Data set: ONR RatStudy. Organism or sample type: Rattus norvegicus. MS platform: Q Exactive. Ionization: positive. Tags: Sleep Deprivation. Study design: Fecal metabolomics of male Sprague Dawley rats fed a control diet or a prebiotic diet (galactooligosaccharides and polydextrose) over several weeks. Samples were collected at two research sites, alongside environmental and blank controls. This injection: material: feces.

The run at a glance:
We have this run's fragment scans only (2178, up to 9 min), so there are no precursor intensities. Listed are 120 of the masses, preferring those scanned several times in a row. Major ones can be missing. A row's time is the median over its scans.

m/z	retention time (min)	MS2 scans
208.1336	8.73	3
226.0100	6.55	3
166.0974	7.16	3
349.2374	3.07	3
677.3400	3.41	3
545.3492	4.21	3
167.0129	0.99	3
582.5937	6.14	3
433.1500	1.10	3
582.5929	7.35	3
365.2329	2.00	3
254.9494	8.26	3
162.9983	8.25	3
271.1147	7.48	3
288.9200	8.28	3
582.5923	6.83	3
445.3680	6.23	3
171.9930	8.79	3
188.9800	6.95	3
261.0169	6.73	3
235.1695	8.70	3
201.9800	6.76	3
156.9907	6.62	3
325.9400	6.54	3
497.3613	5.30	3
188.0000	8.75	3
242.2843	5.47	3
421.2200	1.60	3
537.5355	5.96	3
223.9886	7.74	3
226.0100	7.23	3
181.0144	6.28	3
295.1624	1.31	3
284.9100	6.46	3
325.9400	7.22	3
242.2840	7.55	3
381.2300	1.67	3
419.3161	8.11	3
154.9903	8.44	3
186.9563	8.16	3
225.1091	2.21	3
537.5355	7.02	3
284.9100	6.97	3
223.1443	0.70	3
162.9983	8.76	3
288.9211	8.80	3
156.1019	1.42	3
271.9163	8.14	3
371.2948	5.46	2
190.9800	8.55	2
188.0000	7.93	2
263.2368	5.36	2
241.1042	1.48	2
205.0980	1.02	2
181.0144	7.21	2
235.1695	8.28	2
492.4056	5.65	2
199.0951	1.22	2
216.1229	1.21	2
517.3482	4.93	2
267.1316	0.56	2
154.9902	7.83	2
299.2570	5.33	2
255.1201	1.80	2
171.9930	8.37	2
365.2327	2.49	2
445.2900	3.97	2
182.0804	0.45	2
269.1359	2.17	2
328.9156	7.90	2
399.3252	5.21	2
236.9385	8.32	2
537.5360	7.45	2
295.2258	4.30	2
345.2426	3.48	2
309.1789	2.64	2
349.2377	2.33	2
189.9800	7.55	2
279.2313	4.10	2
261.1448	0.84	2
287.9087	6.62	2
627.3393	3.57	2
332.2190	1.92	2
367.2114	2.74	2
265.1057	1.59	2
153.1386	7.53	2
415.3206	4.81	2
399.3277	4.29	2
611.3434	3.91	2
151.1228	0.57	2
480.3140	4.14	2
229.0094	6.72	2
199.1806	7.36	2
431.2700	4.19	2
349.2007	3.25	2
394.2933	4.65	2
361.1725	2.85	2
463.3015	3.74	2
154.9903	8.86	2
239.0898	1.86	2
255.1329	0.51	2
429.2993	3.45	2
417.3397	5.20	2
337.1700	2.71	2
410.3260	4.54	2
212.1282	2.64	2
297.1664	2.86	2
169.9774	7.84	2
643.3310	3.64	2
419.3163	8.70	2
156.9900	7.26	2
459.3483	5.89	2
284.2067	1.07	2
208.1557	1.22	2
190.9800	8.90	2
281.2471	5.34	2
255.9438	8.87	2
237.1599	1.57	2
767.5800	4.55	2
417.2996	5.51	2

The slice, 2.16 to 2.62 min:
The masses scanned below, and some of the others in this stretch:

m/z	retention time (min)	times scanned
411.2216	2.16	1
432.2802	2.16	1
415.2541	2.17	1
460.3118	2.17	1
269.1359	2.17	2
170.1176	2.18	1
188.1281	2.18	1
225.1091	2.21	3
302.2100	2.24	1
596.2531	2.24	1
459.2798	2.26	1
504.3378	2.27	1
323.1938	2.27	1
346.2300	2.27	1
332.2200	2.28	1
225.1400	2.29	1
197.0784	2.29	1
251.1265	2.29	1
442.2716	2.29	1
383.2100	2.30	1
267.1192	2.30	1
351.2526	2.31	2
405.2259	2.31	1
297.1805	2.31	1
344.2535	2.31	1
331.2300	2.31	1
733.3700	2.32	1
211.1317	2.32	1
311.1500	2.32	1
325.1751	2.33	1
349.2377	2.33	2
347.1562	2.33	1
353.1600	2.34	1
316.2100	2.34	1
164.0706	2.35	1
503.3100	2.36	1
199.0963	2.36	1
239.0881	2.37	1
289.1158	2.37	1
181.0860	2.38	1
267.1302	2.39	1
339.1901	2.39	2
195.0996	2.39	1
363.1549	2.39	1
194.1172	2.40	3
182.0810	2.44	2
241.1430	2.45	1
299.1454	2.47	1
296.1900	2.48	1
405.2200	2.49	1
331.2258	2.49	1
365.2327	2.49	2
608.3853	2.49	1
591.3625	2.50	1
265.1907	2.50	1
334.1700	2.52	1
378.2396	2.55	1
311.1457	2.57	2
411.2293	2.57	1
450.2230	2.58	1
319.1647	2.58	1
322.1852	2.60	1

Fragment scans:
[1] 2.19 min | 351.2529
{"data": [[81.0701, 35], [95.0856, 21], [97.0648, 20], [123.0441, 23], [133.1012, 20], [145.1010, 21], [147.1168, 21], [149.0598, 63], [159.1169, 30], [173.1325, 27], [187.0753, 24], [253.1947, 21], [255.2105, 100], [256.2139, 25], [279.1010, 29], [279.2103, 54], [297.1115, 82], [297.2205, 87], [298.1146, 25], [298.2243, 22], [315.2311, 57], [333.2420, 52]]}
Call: Precursor loses H2O to 333.2420, 2 H2O to 315.2311, 3 H2O to 297.2205. By mass alone: 173.1325 C13H17+, 159.1169 C12H15+, 147.1168 C11H15+, 145.1010 C11H13+, 133.1012 C10H13+, 95.0856 C7H11+, 81.0701 C6H9+.

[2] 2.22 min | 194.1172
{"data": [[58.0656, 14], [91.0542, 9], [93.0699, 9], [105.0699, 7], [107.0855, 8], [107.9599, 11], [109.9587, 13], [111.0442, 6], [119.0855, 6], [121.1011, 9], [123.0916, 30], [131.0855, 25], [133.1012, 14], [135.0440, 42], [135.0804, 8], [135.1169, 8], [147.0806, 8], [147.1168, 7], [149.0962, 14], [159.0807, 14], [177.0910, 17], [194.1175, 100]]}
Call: Ion C11H16NO2+, likely [M+H]+ of C11H15NO2; structure open. Estimated probability 0.82.
Possible structures for C11H15NO2 [M+H]+ (probability): 0.06 1,3-Benzodioxolylbutanamine, CCC(N)Cc1ccc2c(c1)OCO2; 0.04 3,4-Methylenedioxy-N-methylamphetamine (MDMA), CNC(C)Cc1ccc2c(c1)OCO2; 0.90 none of these
Assigned peaks: 58.0656: C3H8N+ loss of C8H8O2; 91.0542: C7H7+ loss of C4H9NO2; 93.0699: C7H9+ loss of C4H7NO2; 105.0699: C8H9+ loss of C3H7NO2; 107.0855: C8H11+ loss of C3H5NO2; 111.0442: C6H7O2+ loss of C5H9N; 119.0855: C9H11+ loss of C2H5NO2; 131.0855: C10H11+ loss of CH5NO2; 133.1012: C10H13+ loss of CH3NO2; 135.0440: C8H7O2+ loss of C3H9N; 135.0804: C9H11O+ loss of C2H5NO; 135.1169: C10H15+ loss of CHNO2; 147.0806: C10H11O+ loss of CH5NO; 149.0962: C10H13O+ loss of CH3NO; 159.0807: C11H11O+ loss of H2O + NH3; 177.0910: C11H13O2+ loss of NH3; 194.1175: precursor

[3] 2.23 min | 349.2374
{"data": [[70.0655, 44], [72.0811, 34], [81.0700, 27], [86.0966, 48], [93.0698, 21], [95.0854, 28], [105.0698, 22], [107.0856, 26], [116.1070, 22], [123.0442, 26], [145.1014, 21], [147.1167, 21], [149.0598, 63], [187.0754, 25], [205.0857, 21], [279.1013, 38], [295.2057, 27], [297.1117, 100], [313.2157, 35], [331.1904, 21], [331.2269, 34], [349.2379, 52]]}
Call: Precursor loses H2O to 331.2269, 2 H2O to 313.2157, 3 H2O to 295.2057. By mass alone: 147.1167 C11H15+, 145.1014 C11H13+, 107.0856 C8H11+, 105.0698 C8H9+, 95.0854 C7H11+, 93.0698 C7H9+, 86.0966 C5H12N+, 81.0700 C6H9+, 72.0811 C4H10N+, 70.0655 C4H8N+. Possible markers: 86.0966 (leucine or isoleucine immonium), 70.0655 (proline immonium).

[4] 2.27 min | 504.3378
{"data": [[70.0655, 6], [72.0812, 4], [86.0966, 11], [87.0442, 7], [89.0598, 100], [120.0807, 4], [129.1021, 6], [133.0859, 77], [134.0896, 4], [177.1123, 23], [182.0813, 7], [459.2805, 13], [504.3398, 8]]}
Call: [M+NH4]+ of C22H46O11; best candidate, uncertain: CCOCCOCCOCCOCCOCCOCCOCCOCCOCCOCCO. Estimated probability 0.61. Likely class: Organooxygen compounds.
Possible structures for C22H46O11 [M+NH4]+ (probability): 0.61 CCOCCOCCOCCOCCOCCOCCOCCOCCOCCOCCO; 0.03 OCCOCCOCCOCCOCCCCOCCOCCOCCOCCOCCO; 0.36 none of these
Assigned peaks: 87.0442: C4H7O2+; 89.0598: C4H9O2+; 133.0859: C6H13O3+; 177.1123: C8H17O4+; 182.0813: C9H12NO3+; 459.2805: C20H43O11+ loss of C2H7N; 504.3398: precursor

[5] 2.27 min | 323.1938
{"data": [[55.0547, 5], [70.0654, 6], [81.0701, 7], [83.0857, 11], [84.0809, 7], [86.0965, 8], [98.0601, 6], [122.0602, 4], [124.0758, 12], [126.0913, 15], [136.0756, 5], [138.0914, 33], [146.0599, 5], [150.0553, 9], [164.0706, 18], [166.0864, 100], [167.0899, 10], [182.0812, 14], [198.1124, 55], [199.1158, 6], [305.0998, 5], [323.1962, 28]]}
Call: Best ion formula, uncertain: C17H27N2O4+. The call may need more than this one scan. Estimated probability 0.66.
Assigned peaks: 55.0547: C4H7+; 70.0654: C4H8N+; 81.0701: C6H9+; 83.0857: C6H11+; 84.0809: C5H10N+; 86.0965: C5H12N+; 98.0601: C5H8NO+; 122.0602: C7H8NO+; 124.0758: C7H10NO+ loss of C10H17NO3; 126.0913: C7H12NO+ loss of C10H15NO3; 136.0756: C8H10NO+ loss of C9H17NO3; 138.0914: C8H12NO+ loss of C9H15NO3; 146.0599: C9H8NO+ loss of C8H19NO3; 150.0553: C8H8NO2+ loss of C9H19NO2; 164.0706: C9H10NO2+ loss of C8H17NO2; 166.0864: C9H12NO2+ loss of C8H15NO2; 182.0812: C9H12NO3+ loss of C8H15NO; 198.1124: C10H16NO3+ loss of C7H11NO; 323.1962: precursor

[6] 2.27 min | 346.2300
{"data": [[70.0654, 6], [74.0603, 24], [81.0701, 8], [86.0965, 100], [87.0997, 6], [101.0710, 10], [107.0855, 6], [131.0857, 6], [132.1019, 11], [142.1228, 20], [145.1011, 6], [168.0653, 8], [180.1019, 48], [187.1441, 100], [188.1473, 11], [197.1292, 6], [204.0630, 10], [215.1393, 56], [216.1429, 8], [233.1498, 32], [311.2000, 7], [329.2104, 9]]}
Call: By mass alone: 145.1011 C11H13+, 131.0857 C10H11+, 107.0855 C8H11+, 101.0710 C4H9N2O+, 86.0965 C5H12N+, 81.0701 C6H9+, 74.0603 C3H8NO+, 70.0654 C4H8N+. Possible markers: 86.0965 (leucine or isoleucine immonium).

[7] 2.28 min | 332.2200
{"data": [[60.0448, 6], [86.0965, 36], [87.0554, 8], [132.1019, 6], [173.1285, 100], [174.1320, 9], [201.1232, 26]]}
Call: Tentatively Ser-Ile-Leu, CCC(C)C(NC(=O)C(N)CO)C(=O)NC(CC(C)C)C(=O)O or a related isomer (C15H29N3O5, [M+H]+). Estimated probability 0.51. Likely class: Carboxylic acids and derivatives.
Assigned peaks: 60.0448: C2H6NO+; 86.0965: C5H12N+; 87.0554: C3H7N2O+; 132.1019: C6H14NO2+; 173.1285: C8H17N2O2+ loss of C7H13NO3; 201.1232: C9H17N2O3+ loss of C6H13NO2

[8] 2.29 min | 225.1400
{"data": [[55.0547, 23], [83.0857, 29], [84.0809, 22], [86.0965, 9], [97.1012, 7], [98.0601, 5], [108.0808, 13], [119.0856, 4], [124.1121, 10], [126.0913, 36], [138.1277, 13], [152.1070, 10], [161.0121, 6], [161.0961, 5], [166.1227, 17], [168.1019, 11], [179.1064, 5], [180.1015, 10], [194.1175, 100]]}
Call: By mass alone: 138.1277 C9H16N+, 124.1121 C8H14N+, 108.0808 C7H10N+, 97.1012 C7H13+, 86.0965 C5H12N+, 83.0857 C6H11+, 55.0547 C4H7+.

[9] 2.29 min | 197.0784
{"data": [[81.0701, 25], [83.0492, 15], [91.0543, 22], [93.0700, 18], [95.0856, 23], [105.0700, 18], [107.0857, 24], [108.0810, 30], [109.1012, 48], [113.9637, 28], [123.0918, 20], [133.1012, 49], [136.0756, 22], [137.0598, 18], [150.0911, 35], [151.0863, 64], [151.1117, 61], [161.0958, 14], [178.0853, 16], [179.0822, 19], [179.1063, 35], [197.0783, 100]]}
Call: Ion C8H14NaO4+, likely [M+Na]+ of C8H14O4; structure open.

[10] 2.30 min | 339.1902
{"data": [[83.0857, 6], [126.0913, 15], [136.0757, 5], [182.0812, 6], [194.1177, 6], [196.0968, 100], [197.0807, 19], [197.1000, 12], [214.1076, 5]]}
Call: Best ion formula, uncertain: C17H27N2O5+. This scan alone may not settle the call. Estimated probability 0.72.
Assigned peaks: 83.0857: C6H11+; 126.0913: C7H12NO+; 136.0757: C8H10NO+; 182.0812: C9H12NO3+ loss of C8H15NO2; 194.1177: C11H16NO2+ loss of C6H11NO3; 196.0968: C10H14NO3+ loss of C7H13NO2; 197.0807: C10H13O4+ loss of C7H14N2O; 214.1076: C10H16NO4+ loss of C7H11NO

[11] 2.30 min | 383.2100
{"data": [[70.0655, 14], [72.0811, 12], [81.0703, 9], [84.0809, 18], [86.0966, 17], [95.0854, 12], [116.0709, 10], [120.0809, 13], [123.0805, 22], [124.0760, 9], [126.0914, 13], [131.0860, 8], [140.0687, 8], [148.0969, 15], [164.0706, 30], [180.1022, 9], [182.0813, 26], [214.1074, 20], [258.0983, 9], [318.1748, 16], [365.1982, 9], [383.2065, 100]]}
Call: Precursor loses H2O to 365.1982. By mass alone: 148.0969 C6H14NO3+, 131.0860 C10H11+, 120.0809 C8H10N+, 116.0709 C5H10NO2+, 95.0854 C7H11+, 86.0966 C5H12N+, 84.0809 C5H10N+, 81.0703 C6H9+, 72.0811 C4H10N+, 70.0655 C4H8N+. Possible markers: 120.0809 (phenylalanine immonium), 86.0966 (leucine or isoleucine immonium), 84.0809 (lysine or pipecolate immonium). Candidate ion formulas, none certain: C21H27N4O3+, score 0.10.

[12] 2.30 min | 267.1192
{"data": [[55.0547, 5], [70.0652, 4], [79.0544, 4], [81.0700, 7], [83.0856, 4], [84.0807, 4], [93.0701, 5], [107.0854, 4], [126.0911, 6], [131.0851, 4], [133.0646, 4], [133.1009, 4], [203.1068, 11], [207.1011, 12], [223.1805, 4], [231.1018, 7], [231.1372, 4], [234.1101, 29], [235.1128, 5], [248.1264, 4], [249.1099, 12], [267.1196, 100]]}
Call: Precursor loses H2O to 249.1099. By mass alone: 131.0851 C10H11+, 107.0854 C8H11+, 93.0701 C7H9+, 83.0856 C6H11+, 81.0700 C6H9+, 79.0544 C6H7+, 70.0652 C4H8N+, 55.0547 C4H7+. Possible markers: 70.0652 (proline immonium).

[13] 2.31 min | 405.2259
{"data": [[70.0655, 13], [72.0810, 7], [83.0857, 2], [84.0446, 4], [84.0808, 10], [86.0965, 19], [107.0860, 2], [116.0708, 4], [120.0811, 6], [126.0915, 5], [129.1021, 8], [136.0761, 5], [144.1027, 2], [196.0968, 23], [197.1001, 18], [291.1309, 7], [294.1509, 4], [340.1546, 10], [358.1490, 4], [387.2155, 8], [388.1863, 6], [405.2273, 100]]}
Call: Precursor loses H2O to 387.2155. By mass alone: 144.1027 C7H14NO2+, 136.0761 C8H10NO+, 120.0811 C8H10N+, 116.0708 C5H10NO2+, 107.0860 C8H11+, 86.0965 C5H12N+, 84.0808 C5H10N+, 84.0446 C4H6NO+, 83.0857 C6H11+, 72.0810 C4H10N+, 70.0655 C4H8N+. Possible markers: 136.0761 (tyrosine immonium), 120.0811 (phenylalanine immonium), 86.0965 (leucine or isoleucine immonium).

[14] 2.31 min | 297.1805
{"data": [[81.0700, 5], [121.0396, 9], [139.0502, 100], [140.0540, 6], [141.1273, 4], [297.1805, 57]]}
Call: Best ion formula, uncertain: C15H25N2O4+. The call may need more than this one scan. Estimated probability 0.64.
Assigned peaks: 81.0700: C6H9+; 121.0396: C6H5N2O+ loss of C9H20O3; 139.0502: C6H7N2O2+ loss of C9H18O2; 141.1273: C9H17O+ loss of C6H8N2O3; 297.1805: precursor

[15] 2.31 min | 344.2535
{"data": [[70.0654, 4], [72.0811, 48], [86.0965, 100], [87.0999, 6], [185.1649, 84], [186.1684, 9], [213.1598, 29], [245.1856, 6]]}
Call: Ion C17H34N3O4+, likely [M+H]+ of C17H33N3O4; structure open. Estimated probability 0.98. Likely class: Polypeptides.
Possible structures for C17H33N3O4 [M+H]+ (probability): 0.06 Val-Ile-Ile, CCC(C)C(NC(=O)C(NC(=O)C(N)C(C)C)C(C)CC)C(=O)O; 0.04 Val-Ile-Leu, CCC(C)C(NC(=O)C(N)C(C)C)C(=O)NC(CC(C)C)C(=O)O; 0.03 Val-Leu-Ile, CCC(C)C(NC(=O)C(CC(C)C)NC(=O)C(N)C(C)C)C(=O)O; 0.87 none of these
Assigned peaks: 70.0654: C4H8N+; 72.0811: C4H10N+; 86.0965: C5H12N+; 185.1649: C10H21N2O+ loss of C7H13NO3; 213.1598: C11H21N2O2+ loss of C6H13NO2; 245.1856: C12H25N2O3+ loss of C5H9NO

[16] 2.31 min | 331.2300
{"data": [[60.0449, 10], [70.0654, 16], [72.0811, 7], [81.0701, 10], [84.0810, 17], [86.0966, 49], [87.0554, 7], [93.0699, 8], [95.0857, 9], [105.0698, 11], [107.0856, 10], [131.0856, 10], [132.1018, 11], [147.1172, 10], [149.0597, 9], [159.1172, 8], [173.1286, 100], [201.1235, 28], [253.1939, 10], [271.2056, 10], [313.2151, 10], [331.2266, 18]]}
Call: By mass alone: 131.0856 C10H11+, 107.0856 C8H11+, 105.0698 C8H9+, 95.0857 C7H11+, 93.0699 C7H9+, 87.0554 C3H7N2O+, 86.0966 C5H12N+, 84.0810 C5H10N+, 81.0701 C6H9+, 72.0811 C4H10N+, 70.0654 C4H8N+, 60.0449 C2H6NO+. Possible markers: 86.0966 (leucine or isoleucine immonium), 84.0810 (lysine or pipecolate immonium), 70.0654 (proline immonium).

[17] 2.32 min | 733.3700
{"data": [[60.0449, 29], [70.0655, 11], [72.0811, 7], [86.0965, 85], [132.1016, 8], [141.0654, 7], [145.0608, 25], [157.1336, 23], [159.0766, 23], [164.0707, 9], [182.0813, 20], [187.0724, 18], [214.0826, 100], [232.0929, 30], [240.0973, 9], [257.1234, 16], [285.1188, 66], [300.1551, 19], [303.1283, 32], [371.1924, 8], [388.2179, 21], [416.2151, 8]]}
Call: Ion C30H53N8O13+, likely [M+H]+ of C30H52N8O13; structure open. Estimated probability 0.77.
Assigned peaks: 60.0449: C2H6NO+; 70.0655: C4H8N+; 72.0811: C4H10N+; 86.0965: C5H12N+; 132.1016: C6H14NO2+; 141.0654: C6H9N2O2+; 145.0608: C5H9N2O3+; 157.1336: C8H17N2O+; 159.0766: C6H11N2O3+; 164.0707: C9H10NO2+; 182.0813: C9H12NO3+; 240.0973: C10H14N3O4+

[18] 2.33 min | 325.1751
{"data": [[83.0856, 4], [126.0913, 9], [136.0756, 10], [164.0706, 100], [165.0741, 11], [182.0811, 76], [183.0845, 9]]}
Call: Best ion formula, uncertain: C16H25N2O5+. The call may need more than this one scan. Estimated probability 0.72.
Assigned peaks: 83.0856: C6H11+; 126.0913: C7H12NO+ loss of C9H13NO4; 136.0756: C8H10NO+ loss of C8H15NO4; 164.0706: C9H10NO2+ loss of C7H15NO3; 182.0811: C9H12NO3+ loss of C7H13NO2

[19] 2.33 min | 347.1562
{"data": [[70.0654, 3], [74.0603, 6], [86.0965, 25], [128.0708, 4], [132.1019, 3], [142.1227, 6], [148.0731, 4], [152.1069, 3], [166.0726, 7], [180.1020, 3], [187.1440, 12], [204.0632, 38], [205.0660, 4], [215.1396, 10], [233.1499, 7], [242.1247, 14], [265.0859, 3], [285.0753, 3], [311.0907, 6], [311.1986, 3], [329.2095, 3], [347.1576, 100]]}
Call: By mass alone: 86.0965 C5H12N+, 74.0603 C3H8NO+, 70.0654 C4H8N+. Possible markers: 86.0965 (leucine or isoleucine immonium).

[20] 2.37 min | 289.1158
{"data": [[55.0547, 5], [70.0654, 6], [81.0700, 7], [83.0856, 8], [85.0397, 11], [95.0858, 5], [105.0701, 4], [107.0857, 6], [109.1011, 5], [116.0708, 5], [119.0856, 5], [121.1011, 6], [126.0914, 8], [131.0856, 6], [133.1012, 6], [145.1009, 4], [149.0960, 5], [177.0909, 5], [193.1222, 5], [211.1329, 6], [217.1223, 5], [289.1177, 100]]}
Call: Best ion formula, uncertain: C13H18N2NaO4+. Another ion of the same compound would help confirm this. Estimated probability 0.77.
Assigned peaks: 55.0547: C4H7+; 70.0654: C4H8N+; 81.0700: C6H9+; 83.0856: C6H11+; 85.0397: C3H5N2O+; 95.0858: C7H11+ loss of C6H7N2NaO4; 105.0701: C8H9+ loss of C5H9N2NaO4; 107.0857: C8H11+ loss of C5H7N2NaO4; 109.1011: C8H13+ loss of C5H5N2NaO4; 116.0708: C5H10NO2+ loss of C8H8NNaO2; 119.0856: C9H11+ loss of C4H7N2NaO4; 126.0914: C7H12NO+ loss of C6H6NNaO3; 131.0856: C10H11+ loss of C3H7N2NaO4; 133.1012: C10H13+ loss of C3H5N2NaO4; 145.1009: C11H13+ loss of C2H5N2NaO4; 149.0960: C10H13O+ loss of C3H5N2NaO3; 177.0909: C11H13O2+ loss of C2H5N2NaO2; 193.1222: C12H17O2+ loss of CHN2NaO2; 289.1177: precursor

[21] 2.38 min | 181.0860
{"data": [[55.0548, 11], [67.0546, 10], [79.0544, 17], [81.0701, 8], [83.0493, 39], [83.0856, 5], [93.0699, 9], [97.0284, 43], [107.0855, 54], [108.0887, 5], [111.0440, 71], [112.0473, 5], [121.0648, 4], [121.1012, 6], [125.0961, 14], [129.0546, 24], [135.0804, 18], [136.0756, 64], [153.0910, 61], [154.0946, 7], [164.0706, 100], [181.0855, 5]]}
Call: Best ion formula, uncertain: C10H13O3+. Estimated probability 0.73.
Assigned peaks: 55.0548: C4H7+ loss of C6H6O3; 67.0546: C5H7+ loss of C5H6O3; 79.0544: C6H7+ loss of C4H6O3; 81.0701: C6H9+ loss of C4H4O3; 83.0493: C5H7O+ loss of C5H6O2; 83.0856: C6H11+ loss of C4H2O3; 93.0699: C7H9+ loss of C3H4O3; 97.0284: C5H5O2+ loss of C5H8O; 107.0855: C8H11+ loss of C2H2O3; 111.0440: C6H7O2+ loss of C4H6O; 121.0648: C8H9O+ loss of C2H4O2; 125.0961: C8H13O+ loss of C2O2; 129.0546: C6H9O3+ loss of C4H4; 135.0804: C9H11O+ loss of CH2O2; 153.0910: C9H13O2+ loss of CO; 181.0855: precursor

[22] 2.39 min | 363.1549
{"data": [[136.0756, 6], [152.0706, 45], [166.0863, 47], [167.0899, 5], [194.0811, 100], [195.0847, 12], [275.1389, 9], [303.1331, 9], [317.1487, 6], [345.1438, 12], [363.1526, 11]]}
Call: Best ion formula, uncertain: C18H23N2O6+. Estimated probability 0.50.
Assigned peaks: 136.0756: C8H10NO+; 152.0706: C8H10NO2+; 166.0863: C9H12NO2+ loss of C9H11NO4; 194.0811: C10H12NO3+ loss of C8H11NO3; 275.1389: C15H19N2O3+ loss of C3H4O3; 303.1331: C16H19N2O4+ loss of C2H4O2; 317.1487: C17H21N2O4+ loss of CH2O2; 345.1438: C18H21N2O5+ loss of H2O; 363.1526: precursor

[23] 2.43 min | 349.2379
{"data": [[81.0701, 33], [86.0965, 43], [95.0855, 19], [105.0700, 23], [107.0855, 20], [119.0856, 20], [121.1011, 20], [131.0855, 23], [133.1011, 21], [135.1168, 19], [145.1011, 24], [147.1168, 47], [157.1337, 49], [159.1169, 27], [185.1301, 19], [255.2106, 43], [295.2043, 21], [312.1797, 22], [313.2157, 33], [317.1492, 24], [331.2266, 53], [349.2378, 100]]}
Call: Precursor loses H2O to 331.2266, 2 H2O to 313.2157. By mass alone: 159.1169 C12H15+, 147.1168 C11H15+, 145.1011 C11H13+, 135.1168 C10H15+, 133.1011 C10H13+, 131.0855 C10H11+, 119.0856 C9H11+, 107.0855 C8H11+, 105.0700 C8H9+, 95.0855 C7H11+, 86.0965 C5H12N+, 81.0701 C6H9+. Possible markers: 86.0965 (leucine or isoleucine immonium).

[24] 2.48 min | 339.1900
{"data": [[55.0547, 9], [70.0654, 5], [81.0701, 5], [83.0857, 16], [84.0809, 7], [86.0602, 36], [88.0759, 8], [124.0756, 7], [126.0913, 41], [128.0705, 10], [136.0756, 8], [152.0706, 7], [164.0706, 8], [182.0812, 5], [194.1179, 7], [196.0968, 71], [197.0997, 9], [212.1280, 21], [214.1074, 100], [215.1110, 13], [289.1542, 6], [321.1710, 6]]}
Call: Candidate ion formulas, none certain: C17H27N2O5+, score 0.70. Assuming C17H27N2O5+: assigned ions: 289.1542 C16H21N2O3+, 214.1074 C10H16NO4+, 212.1280 C11H18NO3+, 196.0968 C10H14NO3+, 194.1179 C11H16NO2+, 182.0812 C9H12NO3+, 164.0706 C9H10NO2+, 152.0706 C8H10NO2+, 136.0756 C8H10NO+, 128.0705 C6H10NO2+, 126.0913 C7H12NO+, 124.0756 C7H10NO+, 88.0759 C4H10NO+, 86.0602 C4H8NO+, 84.0809 C5H10N+, 83.0857 C6H11+, 81.0701 C6H9+, 70.0654 C4H8N+, 55.0547 C4H7+.

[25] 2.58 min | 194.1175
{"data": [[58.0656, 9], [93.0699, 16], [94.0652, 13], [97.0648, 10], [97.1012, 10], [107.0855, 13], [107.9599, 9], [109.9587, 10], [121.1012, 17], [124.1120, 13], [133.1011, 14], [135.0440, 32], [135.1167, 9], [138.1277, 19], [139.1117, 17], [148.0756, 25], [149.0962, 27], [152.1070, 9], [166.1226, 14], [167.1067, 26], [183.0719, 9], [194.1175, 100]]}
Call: Ion C11H16NO2+, likely [M+H]+ of C11H15NO2; structure open. Estimated probability 0.82.
Assigned peaks: 58.0656: C3H8N+ loss of C8H8O2; 93.0699: C7H9+ loss of C4H7NO2; 94.0652: C6H8N+ loss of C5H8O2; 97.0648: C6H9O+ loss of C5H7NO; 97.1012: C7H13+ loss of C4H3NO2; 107.0855: C8H11+ loss of C3H5NO2; 124.1120: C8H14N+ loss of C3H2O2; 133.1011: C10H13+ loss of CH3NO2; 135.0440: C8H7O2+ loss of C3H9N; 135.1167: C10H15+ loss of CHNO2; 138.1277: C9H16N+ loss of C2O2; 139.1117: C9H15O+ loss of C2HNO; 148.0756: C9H10NO+ loss of C2H6O; 149.0962: C10H13O+ loss of CH3NO; 152.1070: C9H14NO+ loss of C2H2O; 166.1226: C10H16NO+ loss of CO; 167.1067: C10H15O2+ loss of HCN; 194.1175: precursor

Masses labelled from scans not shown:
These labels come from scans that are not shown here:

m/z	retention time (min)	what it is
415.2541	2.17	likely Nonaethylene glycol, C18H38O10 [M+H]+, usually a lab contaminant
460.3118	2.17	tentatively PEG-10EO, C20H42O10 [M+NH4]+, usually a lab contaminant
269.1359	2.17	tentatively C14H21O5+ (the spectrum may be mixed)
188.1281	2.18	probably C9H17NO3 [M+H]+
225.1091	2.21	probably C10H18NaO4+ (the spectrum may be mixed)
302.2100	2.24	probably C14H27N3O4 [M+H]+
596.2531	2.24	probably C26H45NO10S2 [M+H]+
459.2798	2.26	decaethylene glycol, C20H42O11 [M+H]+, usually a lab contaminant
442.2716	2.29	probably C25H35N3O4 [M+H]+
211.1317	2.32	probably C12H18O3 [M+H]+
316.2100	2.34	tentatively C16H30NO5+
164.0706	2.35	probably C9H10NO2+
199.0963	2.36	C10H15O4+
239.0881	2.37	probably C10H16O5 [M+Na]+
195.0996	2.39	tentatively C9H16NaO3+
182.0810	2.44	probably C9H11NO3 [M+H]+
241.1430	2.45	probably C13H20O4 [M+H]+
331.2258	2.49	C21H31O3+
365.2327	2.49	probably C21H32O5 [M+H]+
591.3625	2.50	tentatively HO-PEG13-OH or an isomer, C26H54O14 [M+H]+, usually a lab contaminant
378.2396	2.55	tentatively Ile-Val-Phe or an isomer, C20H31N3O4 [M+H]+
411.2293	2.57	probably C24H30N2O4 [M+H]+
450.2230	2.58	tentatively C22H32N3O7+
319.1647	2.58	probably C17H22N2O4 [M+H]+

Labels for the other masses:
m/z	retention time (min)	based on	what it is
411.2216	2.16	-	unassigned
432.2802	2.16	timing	probably [M+NH4]+ of the molecule that gives 415.2541 (likely Nonaethylene glycol), usually a lab contaminant
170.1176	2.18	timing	probably [M+H-H2O]+ of the molecule that gives 188.1281 (C9H17NO3)
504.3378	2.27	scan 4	tentatively CCOCCOCCOCCOCCOCCOCCOCCOCCOCCOCCO, C22H46O11 [M+NH4]+, usually a lab contaminant
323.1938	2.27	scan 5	tentatively C17H27N2O4+
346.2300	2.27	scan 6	unassigned
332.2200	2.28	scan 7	tentatively Ser-Ile-Leu or an isomer, C15H29N3O5 [M+H]+
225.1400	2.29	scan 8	unassigned
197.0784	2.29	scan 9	probably C8H14O4 [M+Na]+
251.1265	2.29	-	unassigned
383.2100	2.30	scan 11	unassigned
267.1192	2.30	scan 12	unassigned
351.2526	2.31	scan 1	unassigned
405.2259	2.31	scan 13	unassigned
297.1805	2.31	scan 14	tentatively C15H25N2O4+
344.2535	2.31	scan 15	probably C17H33N3O4 [M+H]+
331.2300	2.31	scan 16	unassigned
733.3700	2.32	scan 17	probably C30H52N8O13 [M+H]+
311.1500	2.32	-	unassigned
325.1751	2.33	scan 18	tentatively C16H25N2O5+
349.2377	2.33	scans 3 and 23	unassigned
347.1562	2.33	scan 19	unassigned
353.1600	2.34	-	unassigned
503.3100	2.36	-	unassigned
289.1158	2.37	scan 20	tentatively C13H18N2NaO4+
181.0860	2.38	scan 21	tentatively C10H13O3+
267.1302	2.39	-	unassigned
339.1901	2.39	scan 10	tentatively C17H27N2O5+
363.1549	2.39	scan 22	tentatively C18H23N2O6+
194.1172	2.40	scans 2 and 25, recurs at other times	probably C11H15NO2 [M+H]+ (perhaps background, or a peak's tail)
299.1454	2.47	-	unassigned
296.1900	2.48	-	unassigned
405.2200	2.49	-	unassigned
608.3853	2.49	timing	probably [M+NH4]+ of the molecule that gives 591.3625 (tentatively HO-PEG13-OH or an isomer), usually a lab contaminant
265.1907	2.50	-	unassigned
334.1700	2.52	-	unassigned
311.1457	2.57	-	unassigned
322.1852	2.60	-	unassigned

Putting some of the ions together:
- At 2.17 min, 2 masses probably come from one molecule, likely Nonaethylene glycol (C18H38O10), usually a lab contaminant: 415.2541 [M+H]+ and 432.2802 [M+NH4]+.
- At 2.18 min, 2 masses probably come from one molecule, C9H17NO3: 188.1281 [M+H]+ and 170.1176 [M+H-H2O]+.
- At 2.50 min, 2 masses probably come from one molecule, tentatively HO-PEG13-OH or an isomer (C26H54O14), usually a lab contaminant: 591.3625 [M+H]+ and 608.3853 [M+NH4]+.